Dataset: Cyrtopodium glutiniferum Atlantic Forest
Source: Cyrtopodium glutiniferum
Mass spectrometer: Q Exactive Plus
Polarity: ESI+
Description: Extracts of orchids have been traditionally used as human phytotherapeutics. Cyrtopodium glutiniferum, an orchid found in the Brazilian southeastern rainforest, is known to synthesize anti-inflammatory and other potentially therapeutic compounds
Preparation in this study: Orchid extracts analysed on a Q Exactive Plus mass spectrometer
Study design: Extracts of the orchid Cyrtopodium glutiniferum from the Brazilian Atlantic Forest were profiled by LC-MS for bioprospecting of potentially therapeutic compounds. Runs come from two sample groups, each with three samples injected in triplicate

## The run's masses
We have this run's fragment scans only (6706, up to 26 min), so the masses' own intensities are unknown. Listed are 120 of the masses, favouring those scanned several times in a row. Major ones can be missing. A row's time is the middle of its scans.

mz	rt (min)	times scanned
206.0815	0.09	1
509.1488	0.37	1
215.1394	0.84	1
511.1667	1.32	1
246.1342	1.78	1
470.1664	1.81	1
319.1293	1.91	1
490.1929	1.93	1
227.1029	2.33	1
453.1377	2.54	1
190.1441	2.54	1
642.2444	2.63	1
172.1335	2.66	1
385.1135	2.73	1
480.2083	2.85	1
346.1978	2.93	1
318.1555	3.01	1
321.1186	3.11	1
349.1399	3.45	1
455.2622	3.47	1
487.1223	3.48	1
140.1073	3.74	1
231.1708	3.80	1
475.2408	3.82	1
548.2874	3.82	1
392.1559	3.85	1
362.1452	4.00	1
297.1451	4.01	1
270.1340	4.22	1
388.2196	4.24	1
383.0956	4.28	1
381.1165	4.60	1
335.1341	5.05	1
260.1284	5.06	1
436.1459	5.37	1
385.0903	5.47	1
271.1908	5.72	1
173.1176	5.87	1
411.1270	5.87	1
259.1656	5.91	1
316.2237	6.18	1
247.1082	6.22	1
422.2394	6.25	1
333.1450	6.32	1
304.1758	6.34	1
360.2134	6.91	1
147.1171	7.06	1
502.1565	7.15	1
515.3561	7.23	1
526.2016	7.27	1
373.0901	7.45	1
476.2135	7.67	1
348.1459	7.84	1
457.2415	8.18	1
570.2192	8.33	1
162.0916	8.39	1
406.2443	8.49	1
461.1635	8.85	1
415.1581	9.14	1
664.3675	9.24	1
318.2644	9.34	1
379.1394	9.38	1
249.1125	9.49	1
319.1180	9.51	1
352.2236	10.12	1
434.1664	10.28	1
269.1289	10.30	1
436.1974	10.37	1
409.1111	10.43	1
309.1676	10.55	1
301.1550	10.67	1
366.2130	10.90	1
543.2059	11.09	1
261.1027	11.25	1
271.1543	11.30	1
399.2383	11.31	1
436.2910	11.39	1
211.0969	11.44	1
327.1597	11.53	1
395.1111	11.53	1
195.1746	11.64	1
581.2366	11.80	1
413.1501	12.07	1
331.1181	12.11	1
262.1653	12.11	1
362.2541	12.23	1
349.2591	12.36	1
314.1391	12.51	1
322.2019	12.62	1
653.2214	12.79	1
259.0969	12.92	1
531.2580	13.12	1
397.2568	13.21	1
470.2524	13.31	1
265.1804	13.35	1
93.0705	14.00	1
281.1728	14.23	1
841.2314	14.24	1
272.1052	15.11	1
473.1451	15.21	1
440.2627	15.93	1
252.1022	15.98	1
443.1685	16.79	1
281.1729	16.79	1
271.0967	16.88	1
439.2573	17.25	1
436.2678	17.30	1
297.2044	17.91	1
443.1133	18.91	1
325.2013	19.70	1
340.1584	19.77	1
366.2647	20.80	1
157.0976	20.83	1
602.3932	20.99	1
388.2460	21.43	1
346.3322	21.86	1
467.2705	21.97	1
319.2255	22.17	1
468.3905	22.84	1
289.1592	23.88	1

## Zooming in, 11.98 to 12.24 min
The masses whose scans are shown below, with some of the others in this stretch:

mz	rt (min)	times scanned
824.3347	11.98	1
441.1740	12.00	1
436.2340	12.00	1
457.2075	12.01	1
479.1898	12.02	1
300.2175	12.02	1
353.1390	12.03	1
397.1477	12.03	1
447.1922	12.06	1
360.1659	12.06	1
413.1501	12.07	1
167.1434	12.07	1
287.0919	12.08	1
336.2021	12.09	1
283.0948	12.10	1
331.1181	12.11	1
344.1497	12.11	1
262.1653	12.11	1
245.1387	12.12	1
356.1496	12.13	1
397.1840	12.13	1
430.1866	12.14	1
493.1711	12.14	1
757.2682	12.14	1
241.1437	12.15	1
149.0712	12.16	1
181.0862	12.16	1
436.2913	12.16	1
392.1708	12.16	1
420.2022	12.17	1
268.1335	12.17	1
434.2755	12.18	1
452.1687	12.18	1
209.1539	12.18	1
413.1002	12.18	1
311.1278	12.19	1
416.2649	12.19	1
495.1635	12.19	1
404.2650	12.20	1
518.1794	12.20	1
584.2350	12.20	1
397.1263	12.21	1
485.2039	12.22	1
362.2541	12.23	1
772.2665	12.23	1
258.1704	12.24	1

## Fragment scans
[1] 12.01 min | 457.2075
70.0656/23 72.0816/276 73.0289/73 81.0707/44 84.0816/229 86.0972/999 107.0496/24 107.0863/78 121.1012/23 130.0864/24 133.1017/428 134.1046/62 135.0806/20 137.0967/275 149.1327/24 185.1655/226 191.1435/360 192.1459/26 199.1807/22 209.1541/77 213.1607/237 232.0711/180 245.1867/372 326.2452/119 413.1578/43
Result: Neutral losses: C12H20O10 to 133.1017. Low-mass fragments fit 137.0967 C9H13O+, 133.1017 C10H13+, 107.0863 C8H11+, 86.0972 C5H12N+, 84.0816 C5H10N+, 73.0289 C3H5O2+, 72.0816 C4H10N+.

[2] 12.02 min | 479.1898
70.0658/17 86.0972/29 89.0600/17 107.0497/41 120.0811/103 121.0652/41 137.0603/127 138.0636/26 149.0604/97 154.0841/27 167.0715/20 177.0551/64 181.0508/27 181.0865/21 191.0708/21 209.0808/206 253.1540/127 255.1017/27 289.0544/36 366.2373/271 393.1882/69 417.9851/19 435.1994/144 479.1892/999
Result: Low-mass fragments fit 167.0715 C9H11O3+, 121.0652 C8H9O+, 120.0811 C8H10N+, 107.0497 C7H7O+, 89.0600 C4H9O2+, 86.0972 C5H12N+, 70.0658 C4H8N+.

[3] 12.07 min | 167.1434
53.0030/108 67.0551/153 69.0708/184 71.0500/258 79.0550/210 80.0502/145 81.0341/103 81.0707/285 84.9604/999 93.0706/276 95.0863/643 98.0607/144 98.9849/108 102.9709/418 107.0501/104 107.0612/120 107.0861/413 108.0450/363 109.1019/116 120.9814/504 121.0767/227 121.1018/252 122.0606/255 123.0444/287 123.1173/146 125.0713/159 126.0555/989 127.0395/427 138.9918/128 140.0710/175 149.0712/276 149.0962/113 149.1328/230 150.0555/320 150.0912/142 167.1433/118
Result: Likely formula C11H18O ([M+H]+, ion C11H19O+). Some main peaks are unassigned, so the spectrum may be mixed.

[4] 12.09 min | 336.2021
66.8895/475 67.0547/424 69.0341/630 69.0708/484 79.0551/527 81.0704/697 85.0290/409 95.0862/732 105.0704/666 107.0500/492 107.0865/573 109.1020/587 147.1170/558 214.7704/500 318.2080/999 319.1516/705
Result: Tentative composition C15H30NO7+. Another ion of the same compound would help confirm this. Estimated probability 0.65.
Peak assignments:
67.0547 C5H7+
69.0341 C4H5O+
69.0708 C5H9+
79.0551 C6H7+
81.0704 C6H9+
85.0290 C4H5O2+
95.0862 C7H11+
105.0704 C8H9+
107.0500 C7H7O+
107.0865 C8H11+
109.1020 C8H13+
147.1170 C11H15+

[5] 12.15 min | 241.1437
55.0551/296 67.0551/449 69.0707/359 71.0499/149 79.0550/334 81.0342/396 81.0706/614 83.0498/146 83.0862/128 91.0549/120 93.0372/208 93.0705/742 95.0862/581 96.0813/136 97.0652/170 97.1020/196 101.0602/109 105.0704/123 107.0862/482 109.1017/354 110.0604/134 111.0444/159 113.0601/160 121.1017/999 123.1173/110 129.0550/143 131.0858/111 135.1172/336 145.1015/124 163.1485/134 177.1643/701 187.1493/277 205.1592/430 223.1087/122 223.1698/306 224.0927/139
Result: Likely formula C13H20O4 ([M+H]+, ion C13H21O4+). Estimated probability 0.84.
Possible structures for C13H20O4 [M+H]+ (probability):
9-acetyloxynona-2,7-dienyl acetate, CC(=O)OCC=CCCCC=CCOC(C)=O: 0.15
none of these: 0.85
Peak assignments:
55.0551 C4H7+
67.0551 C5H7+
69.0707 C5H9+
71.0499 C4H7O+
79.0550 C6H7+
81.0342 C5H5O+
81.0706 C6H9+
83.0498 C5H7O+
83.0862 C6H11+
91.0549 C7H7+
93.0705 C7H9+
95.0862 C7H11+
97.0652 C6H9O+
97.1020 C7H13+
101.0602 C5H9O2+
105.0704 C8H9+
107.0862 C8H11+
109.1017 C8H13+
111.0444 C6H7O2+
113.0601 C6H9O2+
121.1017 C9H13+
123.1173 C9H15+
129.0550 C6H9O3+
131.0858 C10H11+
135.1172 C10H15+
145.1015 C11H13+
163.1485 C12H19+ loss of CH2O4

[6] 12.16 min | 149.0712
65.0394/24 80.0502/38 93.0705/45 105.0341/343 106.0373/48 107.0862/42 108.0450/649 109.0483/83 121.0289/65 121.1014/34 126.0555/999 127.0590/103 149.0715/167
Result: Tentative composition C8H9N2O+.

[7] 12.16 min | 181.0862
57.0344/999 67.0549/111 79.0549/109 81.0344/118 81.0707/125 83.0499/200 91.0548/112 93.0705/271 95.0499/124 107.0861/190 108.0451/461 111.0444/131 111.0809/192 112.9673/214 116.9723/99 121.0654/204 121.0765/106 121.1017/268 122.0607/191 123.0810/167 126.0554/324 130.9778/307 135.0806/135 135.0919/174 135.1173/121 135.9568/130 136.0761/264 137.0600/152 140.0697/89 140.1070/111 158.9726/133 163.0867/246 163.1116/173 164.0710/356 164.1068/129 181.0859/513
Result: Likely formula C10H12O3 ([M+H]+, ion C10H13O3+). Estimated probability 0.78.
Peak assignments:
57.0344 C3H5O+
67.0549 C5H7+
79.0549 C6H7+
81.0344 C5H5O+
81.0707 C6H9+
83.0499 C5H7O+ loss of C5H6O2
91.0548 C7H7+ loss of C3H6O3
93.0705 C7H9+ loss of C3H4O3
95.0499 C6H7O+ loss of C4H6O2
107.0861 C8H11+ loss of C2H2O3
111.0444 C6H7O2+ loss of C4H6O
111.0809 C7H11O+ loss of C3H2O2
121.0654 C8H9O+ loss of C2H4O2
123.0810 C8H11O+ loss of C2H2O2
135.0806 C9H11O+ loss of CH2O2
137.0600 C8H9O2+ loss of C2H4O
181.0859 precursor

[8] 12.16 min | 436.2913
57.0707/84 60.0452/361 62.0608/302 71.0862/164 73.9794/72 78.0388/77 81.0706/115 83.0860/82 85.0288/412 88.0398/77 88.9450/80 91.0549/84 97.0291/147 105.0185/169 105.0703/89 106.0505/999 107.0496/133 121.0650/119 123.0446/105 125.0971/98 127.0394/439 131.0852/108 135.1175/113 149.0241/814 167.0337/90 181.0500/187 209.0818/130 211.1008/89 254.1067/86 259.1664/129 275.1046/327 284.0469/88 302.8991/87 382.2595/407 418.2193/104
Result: Tentative composition C21H42NO8+. Estimated probability 0.58.
Peak assignments:
57.0707 C4H9+
71.0862 C5H11+
81.0706 C6H9+
83.0860 C6H11+
85.0288 C4H5O2+
91.0549 C7H7+
97.0291 C5H5O2+
105.0185 C3H5O4+
105.0703 C8H9+
107.0496 C7H7O+
121.0650 C8H9O+
123.0446 C7H7O2+
125.0971 C8H13O+
127.0394 C6H7O3+
135.1175 C10H15+
149.0241 C8H5O3+
181.0500 C9H9O4+
209.0818 C11H13O4+

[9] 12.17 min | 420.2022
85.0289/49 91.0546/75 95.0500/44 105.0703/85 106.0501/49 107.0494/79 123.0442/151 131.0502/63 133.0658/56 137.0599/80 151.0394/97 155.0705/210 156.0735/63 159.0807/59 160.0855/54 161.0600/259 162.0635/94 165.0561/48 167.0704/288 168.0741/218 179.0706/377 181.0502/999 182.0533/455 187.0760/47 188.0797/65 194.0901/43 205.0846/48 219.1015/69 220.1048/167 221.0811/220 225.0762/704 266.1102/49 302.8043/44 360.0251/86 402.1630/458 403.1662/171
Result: Likely formula C22H26O7 ([M+NH4]+, ion C22H30NO7+). Estimated probability 0.87.
Peak assignments:
85.0289 C4H5O2+
91.0546 C7H7+
95.0500 C6H7O+
105.0703 C8H9+
107.0494 C7H7O+
123.0442 C7H7O2+
131.0502 C9H7O+
133.0658 C9H9O+
137.0599 C8H9O2+
151.0394 C8H7O3+
155.0705 C8H11O3+
159.0807 C11H11O+
161.0600 C10H9O2+
165.0561 C9H9O3+
167.0704 C9H11O3+
179.0706 C10H11O3+
181.0502 C9H9O4+
187.0760 C12H11O2+
221.0811 C12H13O4+
225.0762 C11H13O5+

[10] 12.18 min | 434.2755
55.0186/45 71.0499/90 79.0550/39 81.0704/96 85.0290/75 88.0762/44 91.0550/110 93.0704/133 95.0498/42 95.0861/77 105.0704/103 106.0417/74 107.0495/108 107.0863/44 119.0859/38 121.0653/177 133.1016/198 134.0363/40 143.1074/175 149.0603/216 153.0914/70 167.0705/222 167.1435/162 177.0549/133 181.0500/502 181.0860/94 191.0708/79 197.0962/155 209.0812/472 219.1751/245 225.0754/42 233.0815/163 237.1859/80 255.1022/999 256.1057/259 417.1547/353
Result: Tentative composition C21H40NO8+. Another ion of the same compound would help confirm this. Estimated probability 0.88.
Peak assignments:
55.0186 C3H3O+
71.0499 C4H7O+
81.0704 C6H9+
85.0290 C4H5O2+
88.0762 C4H10NO+
91.0550 C7H7+
93.0704 C7H9+
95.0498 C6H7O+
95.0861 C7H11+
105.0704 C8H9+
107.0495 C7H7O+
107.0863 C8H11+
121.0653 C8H9O+
133.1016 C10H13+
143.1074 C8H15O2+
149.0603 C9H9O2+
153.0914 C9H13O2+
167.0705 C9H11O3+
167.1435 C11H19O+
177.0549 C10H9O3+
181.0500 C9H9O4+
181.0860 C10H13O3+
191.0708 C11H11O3+
197.0962 C14H13O+
209.0812 C11H13O4+
219.1751 C15H23O+
233.0815 C13H13O4+
237.1859 C15H25O2+

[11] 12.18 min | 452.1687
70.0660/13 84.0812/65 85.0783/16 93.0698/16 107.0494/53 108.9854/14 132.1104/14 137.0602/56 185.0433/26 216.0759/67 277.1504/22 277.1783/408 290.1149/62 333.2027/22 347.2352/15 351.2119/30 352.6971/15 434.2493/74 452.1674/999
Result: Low-mass fragments fit 107.0494 C7H7O+, 84.0812 C5H10N+.

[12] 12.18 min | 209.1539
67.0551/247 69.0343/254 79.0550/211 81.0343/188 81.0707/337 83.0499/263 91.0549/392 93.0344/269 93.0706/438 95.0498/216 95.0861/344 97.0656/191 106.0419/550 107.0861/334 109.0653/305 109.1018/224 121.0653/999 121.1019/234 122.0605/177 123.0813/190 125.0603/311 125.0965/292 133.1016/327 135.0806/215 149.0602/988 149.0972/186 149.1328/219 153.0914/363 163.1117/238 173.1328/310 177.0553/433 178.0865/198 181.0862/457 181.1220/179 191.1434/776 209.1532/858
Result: Neutral losses: H2O to 191.1434, 2 H2O to 173.1328, C2H6O to 163.1117, C4H8 to 153.0914. Low-mass fragments fit 149.1328 C11H17+, 149.0972 C10H13O+, 133.1016 C10H13+, 125.0965 C8H13O+, 125.0603 C7H9O2+, 123.0813 C8H11O+, 121.1019 C9H13+, 121.0653 C8H9O+, 109.1018 C8H13+, 109.0653 C7H9O+, 107.0861 C8H11+, 97.0656 C6H9O+, 95.0861 C7H11+, 95.0498 C6H7O+, 93.0706 C7H9+, 93.0344 C6H5O+, 91.0549 C7H7+, 83.0499 C5H7O+, 81.0707 C6H9+, 81.0343 C5H5O+, 79.0550 C6H7+, 69.0343 C4H5O+, 67.0551 C5H7+.

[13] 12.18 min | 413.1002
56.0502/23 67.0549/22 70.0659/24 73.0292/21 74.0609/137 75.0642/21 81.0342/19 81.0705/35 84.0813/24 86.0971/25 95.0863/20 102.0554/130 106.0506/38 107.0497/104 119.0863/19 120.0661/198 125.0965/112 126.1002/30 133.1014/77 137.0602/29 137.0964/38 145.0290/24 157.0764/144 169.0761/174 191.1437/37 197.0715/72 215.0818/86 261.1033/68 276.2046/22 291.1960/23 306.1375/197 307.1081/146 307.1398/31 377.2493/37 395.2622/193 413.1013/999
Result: Low-mass fragments fit 157.0764 C10H9N2+, 137.0964 C9H13O+, 133.1014 C10H13+, 125.0965 C8H13O+, 120.0661 C4H10NO3+, 119.0863 C9H11+, 107.0497 C7H7O+, 106.0506 C3H8NO3+, 102.0554 C4H8NO2+, 95.0863 C7H11+, 86.0971 C5H12N+, 84.0813 C5H10N+, 81.0705 C6H9+, 81.0342 C5H5O+, 74.0609 C3H8NO+, 73.0292 C3H5O2+, 70.0659 C4H8N+, 67.0549 C5H7+, 56.0502 C3H6N+.

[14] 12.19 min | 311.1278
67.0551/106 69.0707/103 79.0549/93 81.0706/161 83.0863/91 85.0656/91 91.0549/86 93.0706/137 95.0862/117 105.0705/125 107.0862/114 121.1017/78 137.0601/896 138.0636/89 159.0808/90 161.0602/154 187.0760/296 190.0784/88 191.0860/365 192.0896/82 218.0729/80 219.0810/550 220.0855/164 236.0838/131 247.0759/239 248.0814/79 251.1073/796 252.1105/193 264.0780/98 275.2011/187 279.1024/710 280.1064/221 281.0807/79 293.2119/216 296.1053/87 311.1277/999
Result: Tentative composition C19H19O4+. A better scan would help confirm this. Estimated probability 0.85.
Peak assignments:
67.0551 C5H7+
69.0707 C5H9+
79.0549 C6H7+
81.0706 C6H9+
83.0863 C6H11+
85.0656 C5H9O+
91.0549 C7H7+
93.0706 C7H9+
95.0862 C7H11+
105.0705 C8H9+
107.0862 C8H11+
121.1017 C9H13+
137.0601 C8H9O2+
159.0808 C11H11O+
161.0602 C10H9O2+
187.0760 C12H11O2+
191.0860 C15H11+
219.0810 C16H11O+ loss of C3H8O3
236.0838 C16H12O2+•
247.0759 C17H11O2+
251.1073 C17H15O2+ loss of C2H4O2
279.1024 C18H15O3+ loss of CH4O
311.1277 precursor

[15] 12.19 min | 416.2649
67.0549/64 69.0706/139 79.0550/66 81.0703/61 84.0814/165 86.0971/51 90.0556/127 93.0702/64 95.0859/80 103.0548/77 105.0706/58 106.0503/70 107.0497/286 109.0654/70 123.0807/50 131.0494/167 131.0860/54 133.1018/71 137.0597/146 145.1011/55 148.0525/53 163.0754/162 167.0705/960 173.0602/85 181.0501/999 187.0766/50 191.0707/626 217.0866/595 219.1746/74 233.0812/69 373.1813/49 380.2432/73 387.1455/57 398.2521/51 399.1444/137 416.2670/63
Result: Likely formula C21H37NO7 ([M+H]+, ion C21H38NO7+). Estimated probability 0.84.
Peak assignments:
67.0549 C5H7+
69.0706 C5H9+
79.0550 C6H7+
81.0703 C6H9+
84.0814 C5H10N+
86.0971 C5H12N+
90.0556 C3H8NO2+
93.0702 C7H9+
95.0859 C7H11+
103.0548 C8H7+
105.0706 C8H9+
106.0503 C3H8NO3+
107.0497 C7H7O+
109.0654 C7H9O+
123.0807 C8H11O+
131.0494 C9H7O+
131.0860 C10H11+
133.1018 C10H13+
137.0597 C8H9O2+
145.1011 C11H13+
163.0754 C10H11O2+
167.0705 C9H11O3+
173.0602 C11H9O2+
181.0501 C9H9O4+
187.0766 C12H11O2+
191.0707 C11H11O3+
217.0866 C13H13O3+
219.1746 C15H23O+
416.2670 precursor

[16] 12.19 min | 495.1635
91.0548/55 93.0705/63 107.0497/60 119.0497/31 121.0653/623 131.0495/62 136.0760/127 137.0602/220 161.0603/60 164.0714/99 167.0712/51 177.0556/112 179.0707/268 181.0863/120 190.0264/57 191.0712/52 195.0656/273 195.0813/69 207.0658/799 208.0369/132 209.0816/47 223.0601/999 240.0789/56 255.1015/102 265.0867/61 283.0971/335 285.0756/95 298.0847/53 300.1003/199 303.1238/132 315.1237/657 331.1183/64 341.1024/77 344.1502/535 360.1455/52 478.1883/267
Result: Low-mass fragments fit 167.0712 C9H11O3+, 136.0760 C8H10NO+, 131.0495 C9H7O+, 121.0653 C8H9O+, 107.0497 C7H7O+, 93.0705 C7H9+, 91.0548 C7H7+.

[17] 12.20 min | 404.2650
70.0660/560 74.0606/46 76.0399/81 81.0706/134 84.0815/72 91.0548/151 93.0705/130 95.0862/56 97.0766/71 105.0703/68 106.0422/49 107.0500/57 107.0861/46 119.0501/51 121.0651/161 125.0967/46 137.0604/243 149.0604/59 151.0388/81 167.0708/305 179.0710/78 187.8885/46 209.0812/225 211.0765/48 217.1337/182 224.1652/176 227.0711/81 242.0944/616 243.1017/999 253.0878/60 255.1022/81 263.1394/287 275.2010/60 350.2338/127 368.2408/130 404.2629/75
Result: Tentative composition C20H38NO7+.

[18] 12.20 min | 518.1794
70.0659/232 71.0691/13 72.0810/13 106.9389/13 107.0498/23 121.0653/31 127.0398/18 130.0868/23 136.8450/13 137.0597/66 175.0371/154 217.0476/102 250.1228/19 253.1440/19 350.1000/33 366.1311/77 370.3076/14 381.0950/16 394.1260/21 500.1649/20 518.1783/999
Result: Low-mass fragments fit 130.0868 C6H12NO2+, 127.0398 C6H7O3+, 121.0653 C8H9O+, 107.0498 C7H7O+, 72.0810 C4H10N+, 70.0659 C4H8N+.

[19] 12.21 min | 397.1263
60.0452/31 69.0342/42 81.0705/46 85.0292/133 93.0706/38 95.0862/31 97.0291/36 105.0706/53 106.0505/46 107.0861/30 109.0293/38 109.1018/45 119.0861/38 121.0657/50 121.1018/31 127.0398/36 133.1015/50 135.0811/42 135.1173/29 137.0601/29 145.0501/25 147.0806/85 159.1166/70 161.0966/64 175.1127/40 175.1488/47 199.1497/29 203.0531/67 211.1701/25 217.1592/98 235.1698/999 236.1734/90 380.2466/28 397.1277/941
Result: The ion is C20H22NaO7+. Another ion of the same compound would help confirm this.

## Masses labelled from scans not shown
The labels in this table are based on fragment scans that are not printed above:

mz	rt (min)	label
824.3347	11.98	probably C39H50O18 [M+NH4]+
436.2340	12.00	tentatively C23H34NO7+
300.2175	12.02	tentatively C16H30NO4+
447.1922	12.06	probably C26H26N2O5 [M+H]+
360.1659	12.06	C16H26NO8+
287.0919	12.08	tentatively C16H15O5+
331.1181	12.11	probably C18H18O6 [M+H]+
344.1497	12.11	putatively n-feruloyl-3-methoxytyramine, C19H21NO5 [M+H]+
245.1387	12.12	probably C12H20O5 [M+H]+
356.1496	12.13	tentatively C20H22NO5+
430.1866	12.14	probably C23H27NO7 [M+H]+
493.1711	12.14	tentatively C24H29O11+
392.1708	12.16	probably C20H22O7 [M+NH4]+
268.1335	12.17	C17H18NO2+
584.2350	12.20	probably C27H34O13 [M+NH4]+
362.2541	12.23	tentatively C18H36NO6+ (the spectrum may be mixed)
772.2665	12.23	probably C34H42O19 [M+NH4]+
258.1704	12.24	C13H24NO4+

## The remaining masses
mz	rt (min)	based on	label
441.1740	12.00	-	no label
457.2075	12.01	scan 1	no label
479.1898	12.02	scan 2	no label
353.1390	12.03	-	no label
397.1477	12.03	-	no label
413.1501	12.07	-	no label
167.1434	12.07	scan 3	probably C11H18O [M+H]+ (the spectrum may be mixed)
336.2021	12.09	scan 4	tentatively C15H30NO7+
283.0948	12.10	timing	probably [M+K]+ of the molecule that gives 245.1387 (C12H20O5)
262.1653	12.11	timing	probably [M+NH4]+ of the molecule that gives 245.1387 (C12H20O5)
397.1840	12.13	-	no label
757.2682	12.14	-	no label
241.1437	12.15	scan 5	probably C13H20O4 [M+H]+
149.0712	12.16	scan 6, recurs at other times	tentatively C8H9N2O+ (perhaps background, or a peak's tail)
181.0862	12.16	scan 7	probably C10H12O3 [M+H]+
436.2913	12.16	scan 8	tentatively C21H42NO8+
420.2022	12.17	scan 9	probably C22H26O7 [M+NH4]+
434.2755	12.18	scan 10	tentatively C21H40NO8+
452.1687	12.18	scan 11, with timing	probably [M+Na]+ of the molecule that gives 430.1866 (C23H27NO7)
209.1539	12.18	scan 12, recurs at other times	no label (perhaps background, or a peak's tail)
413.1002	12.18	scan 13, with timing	probably [M+K]+ of the molecule that gives 392.1708 (C20H22O7)
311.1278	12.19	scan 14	tentatively C19H19O4+
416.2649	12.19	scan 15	probably C21H37NO7 [M+H]+
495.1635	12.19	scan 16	no label
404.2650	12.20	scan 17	tentatively C20H38NO7+
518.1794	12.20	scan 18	no label
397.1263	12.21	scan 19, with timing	probably [M+Na]+ of the molecule that gives 392.1708 (C20H22O7)
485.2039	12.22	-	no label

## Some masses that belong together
- At 12.12 min, 3 masses probably come from one molecule, C12H20O5: 245.1387 [M+H]+, 262.1653 [M+NH4]+ and 283.0948 [M+K]+.
- At 12.14 min, 2 masses probably come from one molecule, C23H27NO7: 430.1866 [M+H]+ and 452.1687 [M+Na]+.
- At 12.16 min, 3 masses probably come from one molecule, C20H22O7: 392.1708 [M+NH4]+, 397.1263 [M+Na]+ and 413.1002 [M+K]+.